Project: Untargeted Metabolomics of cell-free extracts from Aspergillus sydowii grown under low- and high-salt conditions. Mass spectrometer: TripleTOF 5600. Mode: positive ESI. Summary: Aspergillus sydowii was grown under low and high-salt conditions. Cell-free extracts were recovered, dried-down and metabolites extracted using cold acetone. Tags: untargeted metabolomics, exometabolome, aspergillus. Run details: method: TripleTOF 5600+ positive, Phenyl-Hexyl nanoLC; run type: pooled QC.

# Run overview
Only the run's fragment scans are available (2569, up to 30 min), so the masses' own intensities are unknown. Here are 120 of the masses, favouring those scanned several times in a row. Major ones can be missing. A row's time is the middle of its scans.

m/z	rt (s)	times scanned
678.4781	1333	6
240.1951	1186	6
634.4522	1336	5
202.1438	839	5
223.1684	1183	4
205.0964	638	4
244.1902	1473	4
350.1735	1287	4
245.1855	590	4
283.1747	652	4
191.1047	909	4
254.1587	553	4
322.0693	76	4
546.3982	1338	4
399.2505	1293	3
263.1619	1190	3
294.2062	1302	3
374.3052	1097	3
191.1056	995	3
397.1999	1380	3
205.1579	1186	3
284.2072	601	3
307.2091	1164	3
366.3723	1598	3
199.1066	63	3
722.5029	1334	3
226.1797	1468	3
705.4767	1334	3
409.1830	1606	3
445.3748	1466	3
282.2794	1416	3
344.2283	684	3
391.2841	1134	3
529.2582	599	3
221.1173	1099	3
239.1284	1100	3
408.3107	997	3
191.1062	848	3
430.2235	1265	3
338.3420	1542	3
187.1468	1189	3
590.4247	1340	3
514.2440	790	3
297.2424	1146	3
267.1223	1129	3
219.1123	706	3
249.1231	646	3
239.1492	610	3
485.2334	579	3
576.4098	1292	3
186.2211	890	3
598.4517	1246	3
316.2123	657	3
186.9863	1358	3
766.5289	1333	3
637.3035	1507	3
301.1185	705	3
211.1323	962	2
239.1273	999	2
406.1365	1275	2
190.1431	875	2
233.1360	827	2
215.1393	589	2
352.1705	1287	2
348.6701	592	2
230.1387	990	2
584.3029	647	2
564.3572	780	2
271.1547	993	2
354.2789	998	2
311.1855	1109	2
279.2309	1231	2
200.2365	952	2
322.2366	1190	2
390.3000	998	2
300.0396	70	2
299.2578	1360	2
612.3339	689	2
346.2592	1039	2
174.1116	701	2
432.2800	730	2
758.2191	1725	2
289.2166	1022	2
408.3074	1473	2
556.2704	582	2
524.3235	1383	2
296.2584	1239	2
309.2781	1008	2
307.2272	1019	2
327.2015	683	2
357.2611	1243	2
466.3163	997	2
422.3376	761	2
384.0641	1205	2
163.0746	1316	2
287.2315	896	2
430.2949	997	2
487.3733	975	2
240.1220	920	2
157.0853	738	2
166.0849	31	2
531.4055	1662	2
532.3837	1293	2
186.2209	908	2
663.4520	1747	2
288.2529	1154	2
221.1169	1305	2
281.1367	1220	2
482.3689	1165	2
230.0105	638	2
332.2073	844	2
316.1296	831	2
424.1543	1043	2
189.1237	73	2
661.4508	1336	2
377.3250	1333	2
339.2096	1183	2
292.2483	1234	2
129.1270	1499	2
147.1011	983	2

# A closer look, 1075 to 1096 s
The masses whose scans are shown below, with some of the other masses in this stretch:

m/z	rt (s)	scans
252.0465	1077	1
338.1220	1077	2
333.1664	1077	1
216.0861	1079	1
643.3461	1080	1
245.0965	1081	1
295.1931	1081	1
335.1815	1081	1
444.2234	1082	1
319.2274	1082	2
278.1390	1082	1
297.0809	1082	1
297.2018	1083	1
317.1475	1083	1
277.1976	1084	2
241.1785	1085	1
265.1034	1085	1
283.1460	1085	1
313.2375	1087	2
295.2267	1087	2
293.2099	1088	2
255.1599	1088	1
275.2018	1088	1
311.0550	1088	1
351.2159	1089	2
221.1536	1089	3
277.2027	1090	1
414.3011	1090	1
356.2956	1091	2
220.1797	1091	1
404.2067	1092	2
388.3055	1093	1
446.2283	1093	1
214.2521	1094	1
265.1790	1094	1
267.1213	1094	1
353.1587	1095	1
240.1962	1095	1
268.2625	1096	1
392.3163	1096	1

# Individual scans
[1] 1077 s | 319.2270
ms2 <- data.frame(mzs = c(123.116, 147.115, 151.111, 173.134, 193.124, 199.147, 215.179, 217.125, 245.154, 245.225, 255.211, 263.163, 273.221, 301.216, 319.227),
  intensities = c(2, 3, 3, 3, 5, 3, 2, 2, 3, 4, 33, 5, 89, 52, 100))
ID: Ion C20H31O3+, likely [M+H]+ of C20H30O3; structure open. Estimated probability 0.77. Likely class: Prenol lipids.
Peaks:
193.124 = C12H17O2+
245.225 = C18H29+ loss of C2H2O3
255.211 = C19H27+ loss of CH2O2 + H2O
263.163 = C16H23O3+ loss of C4H8
273.221 = C19H29O+ loss of CH2O2
301.216 = C20H29O2+ loss of H2O
319.227 = C20H31O3+ precursor
Structure candidates, most likely first:
0.12 Isosteviol, CC12CCC3C(CCC4C(C)(C(=O)O)CCCC34C)(CC1=O)C2 as [M+H]+
0.09 Steviol, C=C1CC23CCC4C(C)(C(=O)O)CCCC4(C)C2CCC1(O)C3 as [M+H]+
0.07 C=C1CCC2C(C)(C(=O)O)CCCC2(C)C1CCC(=CCO)CO as [M+H-H2O]+
0.05 CC(C)C1=CC2(O)CCC3C(C)(C)CCCC34C(=O)OC24CC1 as [M+H]+
0.67 not listed

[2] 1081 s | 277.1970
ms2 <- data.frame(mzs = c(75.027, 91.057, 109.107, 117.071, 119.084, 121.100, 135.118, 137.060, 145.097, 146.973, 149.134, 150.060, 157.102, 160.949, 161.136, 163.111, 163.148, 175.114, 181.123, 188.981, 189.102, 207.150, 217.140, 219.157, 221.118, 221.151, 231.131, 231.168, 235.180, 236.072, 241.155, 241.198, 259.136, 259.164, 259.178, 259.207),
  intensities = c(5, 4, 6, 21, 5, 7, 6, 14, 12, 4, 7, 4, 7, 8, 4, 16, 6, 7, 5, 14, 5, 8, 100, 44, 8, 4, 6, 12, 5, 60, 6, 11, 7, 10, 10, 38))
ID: Small ions: 157.102 C12H13+, 149.134 C11H17+, 135.118 C10H15+.

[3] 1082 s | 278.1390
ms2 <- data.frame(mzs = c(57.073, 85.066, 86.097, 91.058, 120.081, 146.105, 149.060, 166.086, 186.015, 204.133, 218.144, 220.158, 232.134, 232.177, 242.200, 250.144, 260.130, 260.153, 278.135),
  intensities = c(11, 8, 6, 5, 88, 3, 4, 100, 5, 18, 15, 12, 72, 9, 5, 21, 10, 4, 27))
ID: Ion C15H20NO4+, likely [M+H]+ of C15H19NO4; structure open. Estimated probability 0.94. Likely class: Carboxylic acids and derivatives.
Peaks:
85.066 = C5H9O+
86.097 = C5H12N+
120.081 = C8H10N+
149.060 = C9H9O2+
166.086 = C9H12NO2+
232.134 = C14H18NO2+ loss of CH2O2
250.144 = C14H20NO3+ loss of CO
260.130 = C15H18NO3+ loss of H2O
Structure candidates for C15H19NO4 [M+H]+, most likely first:
0.07 CC(C)CC(=O)C(=O)NC(Cc1ccccc1)C(=O)O (in silico)
0.05 2-(5-oxohexanoylamino)-3-phenylpropanoic acid, CC(=O)CCCC(=O)NC(Cc1ccccc1)C(=O)O
0.88 not listed

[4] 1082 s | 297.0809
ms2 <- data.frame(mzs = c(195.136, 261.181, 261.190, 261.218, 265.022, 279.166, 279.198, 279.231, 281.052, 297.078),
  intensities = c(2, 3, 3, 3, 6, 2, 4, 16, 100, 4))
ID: Likely siloxane background ion. Estimated probability 0.95.

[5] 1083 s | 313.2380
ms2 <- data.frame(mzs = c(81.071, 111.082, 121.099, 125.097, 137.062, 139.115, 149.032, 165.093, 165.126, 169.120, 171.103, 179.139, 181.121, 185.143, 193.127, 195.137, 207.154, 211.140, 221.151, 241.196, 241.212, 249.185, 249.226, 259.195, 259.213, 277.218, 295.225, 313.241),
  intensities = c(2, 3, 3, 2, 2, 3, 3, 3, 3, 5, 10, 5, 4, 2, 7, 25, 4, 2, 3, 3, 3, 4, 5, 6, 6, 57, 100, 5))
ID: The ion is C18H33O4+. Another ion of the same compound would help confirm this. Estimated probability 0.91.
Peaks:
171.103 = C9H15O3+
195.137 = C12H19O2+
249.185 = C16H25O2+
277.218 = C18H29O2+ loss of 2 H2O
295.225 = C18H31O3+ loss of H2O
313.241 = C18H33O4+ precursor

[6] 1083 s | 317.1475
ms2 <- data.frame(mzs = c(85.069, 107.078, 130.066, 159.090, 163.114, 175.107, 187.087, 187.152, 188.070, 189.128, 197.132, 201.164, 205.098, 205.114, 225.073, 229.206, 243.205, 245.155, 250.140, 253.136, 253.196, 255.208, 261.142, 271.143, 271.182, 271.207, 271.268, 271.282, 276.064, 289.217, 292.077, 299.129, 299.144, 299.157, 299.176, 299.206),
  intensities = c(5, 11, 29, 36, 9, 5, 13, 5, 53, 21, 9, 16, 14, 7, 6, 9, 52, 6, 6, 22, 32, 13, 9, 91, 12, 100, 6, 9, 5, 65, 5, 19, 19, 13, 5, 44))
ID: Ion formula probably C17H21N2O4+.

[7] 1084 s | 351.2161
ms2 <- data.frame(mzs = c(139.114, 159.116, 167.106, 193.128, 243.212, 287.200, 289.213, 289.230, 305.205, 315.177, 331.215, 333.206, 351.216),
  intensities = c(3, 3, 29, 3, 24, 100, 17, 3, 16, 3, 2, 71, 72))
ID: Ion C20H31O5+, likely [M+H]+ of C20H30O5; structure open. Estimated probability 0.86.
Peaks:
167.106 = C10H15O2+
243.212 = C18H27+
287.200 = C19H27O2+ loss of CH2O2 + H2O
333.206 = C20H29O4+ loss of H2O
351.216 = C20H31O5+ precursor

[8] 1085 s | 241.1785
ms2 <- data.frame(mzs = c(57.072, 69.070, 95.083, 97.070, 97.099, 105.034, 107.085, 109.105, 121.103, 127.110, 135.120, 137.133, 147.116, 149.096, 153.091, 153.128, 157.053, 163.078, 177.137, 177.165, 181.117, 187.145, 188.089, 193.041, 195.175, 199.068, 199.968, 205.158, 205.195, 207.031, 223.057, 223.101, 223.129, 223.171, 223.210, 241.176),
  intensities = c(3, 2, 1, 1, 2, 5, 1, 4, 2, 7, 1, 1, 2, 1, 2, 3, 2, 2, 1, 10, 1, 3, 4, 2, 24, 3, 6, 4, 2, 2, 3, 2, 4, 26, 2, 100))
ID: Neutral losses: 2 H2O to 205.158, CH2O2 to 195.175. Tentative formulas, best first: C14H25O3+ 0.91. The first would be C14H24O3 as [M+H]+. If C14H25O3+: assigned ions: 223.171 C14H23O2+, 205.158 C14H21O+, 195.175 C13H23O+, 177.165 C13H21+, 153.128 C10H17O+, 153.091 C9H13O2+, 147.116 C11H15+, 137.133 C10H17+, 121.103 C9H13+, 107.085 C8H11+, 105.034 C7H5O+, 69.070 C5H9+.

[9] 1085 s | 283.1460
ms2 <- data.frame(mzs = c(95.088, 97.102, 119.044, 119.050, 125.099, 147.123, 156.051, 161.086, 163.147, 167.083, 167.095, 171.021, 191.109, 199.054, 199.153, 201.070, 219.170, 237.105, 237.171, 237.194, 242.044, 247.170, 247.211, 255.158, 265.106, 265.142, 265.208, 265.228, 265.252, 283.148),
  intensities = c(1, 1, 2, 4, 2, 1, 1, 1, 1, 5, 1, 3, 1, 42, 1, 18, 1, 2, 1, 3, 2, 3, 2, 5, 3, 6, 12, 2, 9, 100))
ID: Tentative formulas, best first: C16H24ClO2+ 0.09.

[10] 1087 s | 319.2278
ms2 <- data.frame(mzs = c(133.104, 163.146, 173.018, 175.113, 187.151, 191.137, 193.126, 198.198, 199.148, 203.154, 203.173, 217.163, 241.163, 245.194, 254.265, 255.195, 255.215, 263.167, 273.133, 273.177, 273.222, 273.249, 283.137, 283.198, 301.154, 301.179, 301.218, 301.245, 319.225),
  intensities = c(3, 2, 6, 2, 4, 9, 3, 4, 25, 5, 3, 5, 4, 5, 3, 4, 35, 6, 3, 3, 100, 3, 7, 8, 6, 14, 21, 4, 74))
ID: Ion C20H31O3+, likely [M+H]+ of C20H30O3; structure open. Estimated probability 0.91. Likely class: Prenol lipids.
Peaks:
199.148 = C15H19+
263.167 = C16H23O3+ loss of C4H8
273.222 = C19H29O+ loss of CH2O2
301.218 = C20H29O2+ loss of H2O
319.225 = C20H31O3+ precursor
Structure candidates for C20H30O3 [M+H]+, most likely first:
0.24 Isosteviol, CC12CCC3C(CCC4C(C)(C(=O)O)CCCC34C)(CC1=O)C2
0.76 not listed

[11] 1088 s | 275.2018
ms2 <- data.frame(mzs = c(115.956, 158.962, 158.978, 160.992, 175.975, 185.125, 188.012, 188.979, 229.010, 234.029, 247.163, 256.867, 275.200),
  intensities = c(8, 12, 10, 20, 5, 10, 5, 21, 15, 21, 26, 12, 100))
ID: Ion formula probably C18H27O2+. This scan alone may not settle the call.

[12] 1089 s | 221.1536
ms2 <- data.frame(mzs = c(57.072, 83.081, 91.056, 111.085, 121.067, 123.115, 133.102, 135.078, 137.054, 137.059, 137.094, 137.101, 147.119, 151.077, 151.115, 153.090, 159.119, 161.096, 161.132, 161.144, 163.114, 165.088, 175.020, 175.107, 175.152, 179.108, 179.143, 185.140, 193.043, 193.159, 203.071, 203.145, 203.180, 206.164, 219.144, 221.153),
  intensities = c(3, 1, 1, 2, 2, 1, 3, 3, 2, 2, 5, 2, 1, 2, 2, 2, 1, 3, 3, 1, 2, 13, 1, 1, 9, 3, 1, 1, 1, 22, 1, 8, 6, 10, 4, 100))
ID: The ion is C14H21O2+. This scan alone may not settle the call.

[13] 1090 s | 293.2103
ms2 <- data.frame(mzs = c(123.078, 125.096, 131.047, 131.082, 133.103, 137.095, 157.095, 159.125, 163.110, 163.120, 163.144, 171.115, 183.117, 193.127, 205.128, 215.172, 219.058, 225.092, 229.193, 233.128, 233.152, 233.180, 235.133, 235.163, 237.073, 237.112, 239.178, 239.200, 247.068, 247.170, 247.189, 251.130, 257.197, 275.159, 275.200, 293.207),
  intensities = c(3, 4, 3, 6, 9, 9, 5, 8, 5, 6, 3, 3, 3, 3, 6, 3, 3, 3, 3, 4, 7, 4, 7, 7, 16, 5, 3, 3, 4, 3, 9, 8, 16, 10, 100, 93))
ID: Neutral losses: H2O to 275.200. Tentative formulas, best first: C18H29O3+ 0.90. If C18H29O3+: fragments: 275.200 C18H27O2+, 235.133 C14H19O3+, 233.152 C15H21O2+, 133.103 C10H13+, 125.096 C8H13O+. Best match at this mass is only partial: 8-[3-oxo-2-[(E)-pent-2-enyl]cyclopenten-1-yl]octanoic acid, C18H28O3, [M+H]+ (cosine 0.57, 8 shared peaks).

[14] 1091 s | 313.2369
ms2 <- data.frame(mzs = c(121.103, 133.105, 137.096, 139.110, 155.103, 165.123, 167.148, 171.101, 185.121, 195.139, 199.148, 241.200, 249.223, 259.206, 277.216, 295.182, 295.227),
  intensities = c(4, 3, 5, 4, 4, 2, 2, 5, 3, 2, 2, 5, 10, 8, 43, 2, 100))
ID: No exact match. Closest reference: FA 18:3;O ([M+H]+ 295.2268), shifted by +18.0106 (+H2O). (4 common, 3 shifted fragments) Ion formula C18H33O4+. The scaffold is a hypothesis.
Peaks:
249.223 = C17H29O+ loss of CH2O2 + H2O
259.206 = C18H27O+ loss of 3 H2O
277.216 = C18H29O2+ loss of 2 H2O
295.227 = C18H31O3+ loss of H2O

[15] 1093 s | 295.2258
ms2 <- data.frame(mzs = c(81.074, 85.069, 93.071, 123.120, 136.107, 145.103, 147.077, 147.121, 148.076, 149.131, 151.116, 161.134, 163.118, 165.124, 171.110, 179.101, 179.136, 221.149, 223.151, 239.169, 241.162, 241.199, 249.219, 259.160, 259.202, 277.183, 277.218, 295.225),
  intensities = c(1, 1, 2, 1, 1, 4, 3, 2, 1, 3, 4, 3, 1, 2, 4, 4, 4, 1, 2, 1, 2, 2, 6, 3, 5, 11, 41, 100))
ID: The ion is C18H31O3+. Estimated probability 0.99. Likely class: Fatty Acyls.
Peaks:
93.071 = C7H9+
145.103 = C11H13+
161.134 = C12H17+
277.218 = C18H29O2+ loss of H2O
295.225 = C18H31O3+ precursor

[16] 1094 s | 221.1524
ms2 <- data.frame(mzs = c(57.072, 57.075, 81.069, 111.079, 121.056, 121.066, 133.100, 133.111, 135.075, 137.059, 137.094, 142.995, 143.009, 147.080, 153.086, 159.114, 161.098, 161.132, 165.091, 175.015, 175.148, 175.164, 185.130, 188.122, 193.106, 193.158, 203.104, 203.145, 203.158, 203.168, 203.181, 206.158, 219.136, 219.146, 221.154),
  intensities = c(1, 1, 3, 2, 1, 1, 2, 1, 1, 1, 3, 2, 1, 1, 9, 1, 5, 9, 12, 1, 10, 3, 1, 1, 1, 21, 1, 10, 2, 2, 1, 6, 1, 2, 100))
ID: The ion is C14H21O2+. Estimated probability 1.00.
Peaks:
81.069 = C6H9+
111.079 = C7H11O+
121.066 = C8H9O+
133.100 = C10H13+ loss of C4H8O2
137.059 = C8H9O2+ loss of C6H12
161.098 = C11H13O+ loss of C3H8O
161.132 = C12H17+ loss of C2H4O2
165.091 = C10H13O2+ loss of C4H8
175.148 = C13H19+ loss of CH2O2
193.158 = C13H21O+ loss of CO
203.145 = C14H19O+ loss of H2O
221.154 = C14H21O2+ precursor

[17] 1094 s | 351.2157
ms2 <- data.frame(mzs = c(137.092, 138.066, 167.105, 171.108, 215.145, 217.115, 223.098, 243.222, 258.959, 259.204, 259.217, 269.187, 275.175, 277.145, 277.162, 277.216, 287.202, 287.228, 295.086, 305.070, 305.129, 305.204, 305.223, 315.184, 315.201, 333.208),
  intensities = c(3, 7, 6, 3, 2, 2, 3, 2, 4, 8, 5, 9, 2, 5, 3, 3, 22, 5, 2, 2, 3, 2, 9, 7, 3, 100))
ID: Ion C20H31O5+, likely [M+H]+ of C20H30O5; structure open. Estimated probability 0.82.
Peaks:
259.204 = C18H27O+ loss of C2H4O4
277.145 = C16H21O4+ loss of C4H10O
287.202 = C19H27O2+ loss of CH2O2 + H2O
333.208 = C20H29O4+ loss of H2O
Structure candidates for C20H30O5 [M+H]+, most likely first:
0.12 CC1C2=CC(=O)OC2(O)CC2C1C(O)CC1C(C)(CO)CCCC21C
0.88 not listed

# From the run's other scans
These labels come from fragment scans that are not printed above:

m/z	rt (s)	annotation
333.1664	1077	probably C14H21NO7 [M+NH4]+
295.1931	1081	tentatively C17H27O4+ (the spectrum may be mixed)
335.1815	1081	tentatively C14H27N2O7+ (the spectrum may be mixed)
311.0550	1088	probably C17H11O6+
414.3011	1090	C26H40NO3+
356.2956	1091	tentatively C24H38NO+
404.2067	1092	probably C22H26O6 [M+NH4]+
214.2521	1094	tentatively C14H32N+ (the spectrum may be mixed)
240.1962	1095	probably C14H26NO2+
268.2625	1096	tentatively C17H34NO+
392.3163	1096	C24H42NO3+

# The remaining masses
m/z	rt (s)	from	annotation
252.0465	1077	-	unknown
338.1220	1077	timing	probably [M+Na]+ of the molecule that gives 333.1664 (C14H21NO7)
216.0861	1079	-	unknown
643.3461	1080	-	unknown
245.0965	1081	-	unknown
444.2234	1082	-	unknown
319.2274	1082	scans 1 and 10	probably C20H30O3 [M+H]+
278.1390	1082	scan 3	probably C15H19NO4 [M+H]+
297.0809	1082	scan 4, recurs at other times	probably a siloxane background ion (perhaps background, or a peak's tail)
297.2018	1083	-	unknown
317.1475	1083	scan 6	tentatively C17H21N2O4+
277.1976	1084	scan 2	unknown
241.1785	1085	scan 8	unknown
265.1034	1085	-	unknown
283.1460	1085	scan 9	unknown
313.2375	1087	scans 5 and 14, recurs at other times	probably C18H33O4+ (perhaps background, or a peak's tail)
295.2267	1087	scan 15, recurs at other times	C18H31O3+ (perhaps background, or a peak's tail)
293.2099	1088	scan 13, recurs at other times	unknown (perhaps background, or a peak's tail)
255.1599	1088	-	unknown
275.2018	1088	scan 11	tentatively C18H27O2+
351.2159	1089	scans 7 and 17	probably C20H30O5 [M+H]+
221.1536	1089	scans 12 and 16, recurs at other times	probably C14H21O2+ (perhaps background, or a peak's tail)
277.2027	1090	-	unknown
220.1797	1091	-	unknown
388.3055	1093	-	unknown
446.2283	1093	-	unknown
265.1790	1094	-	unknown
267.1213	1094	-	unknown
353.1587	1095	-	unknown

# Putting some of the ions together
- At 1077 s, 2 masses probably come from one molecule, C14H21NO7: 333.1664 [M+NH4]+ and 338.1220 [M+Na]+.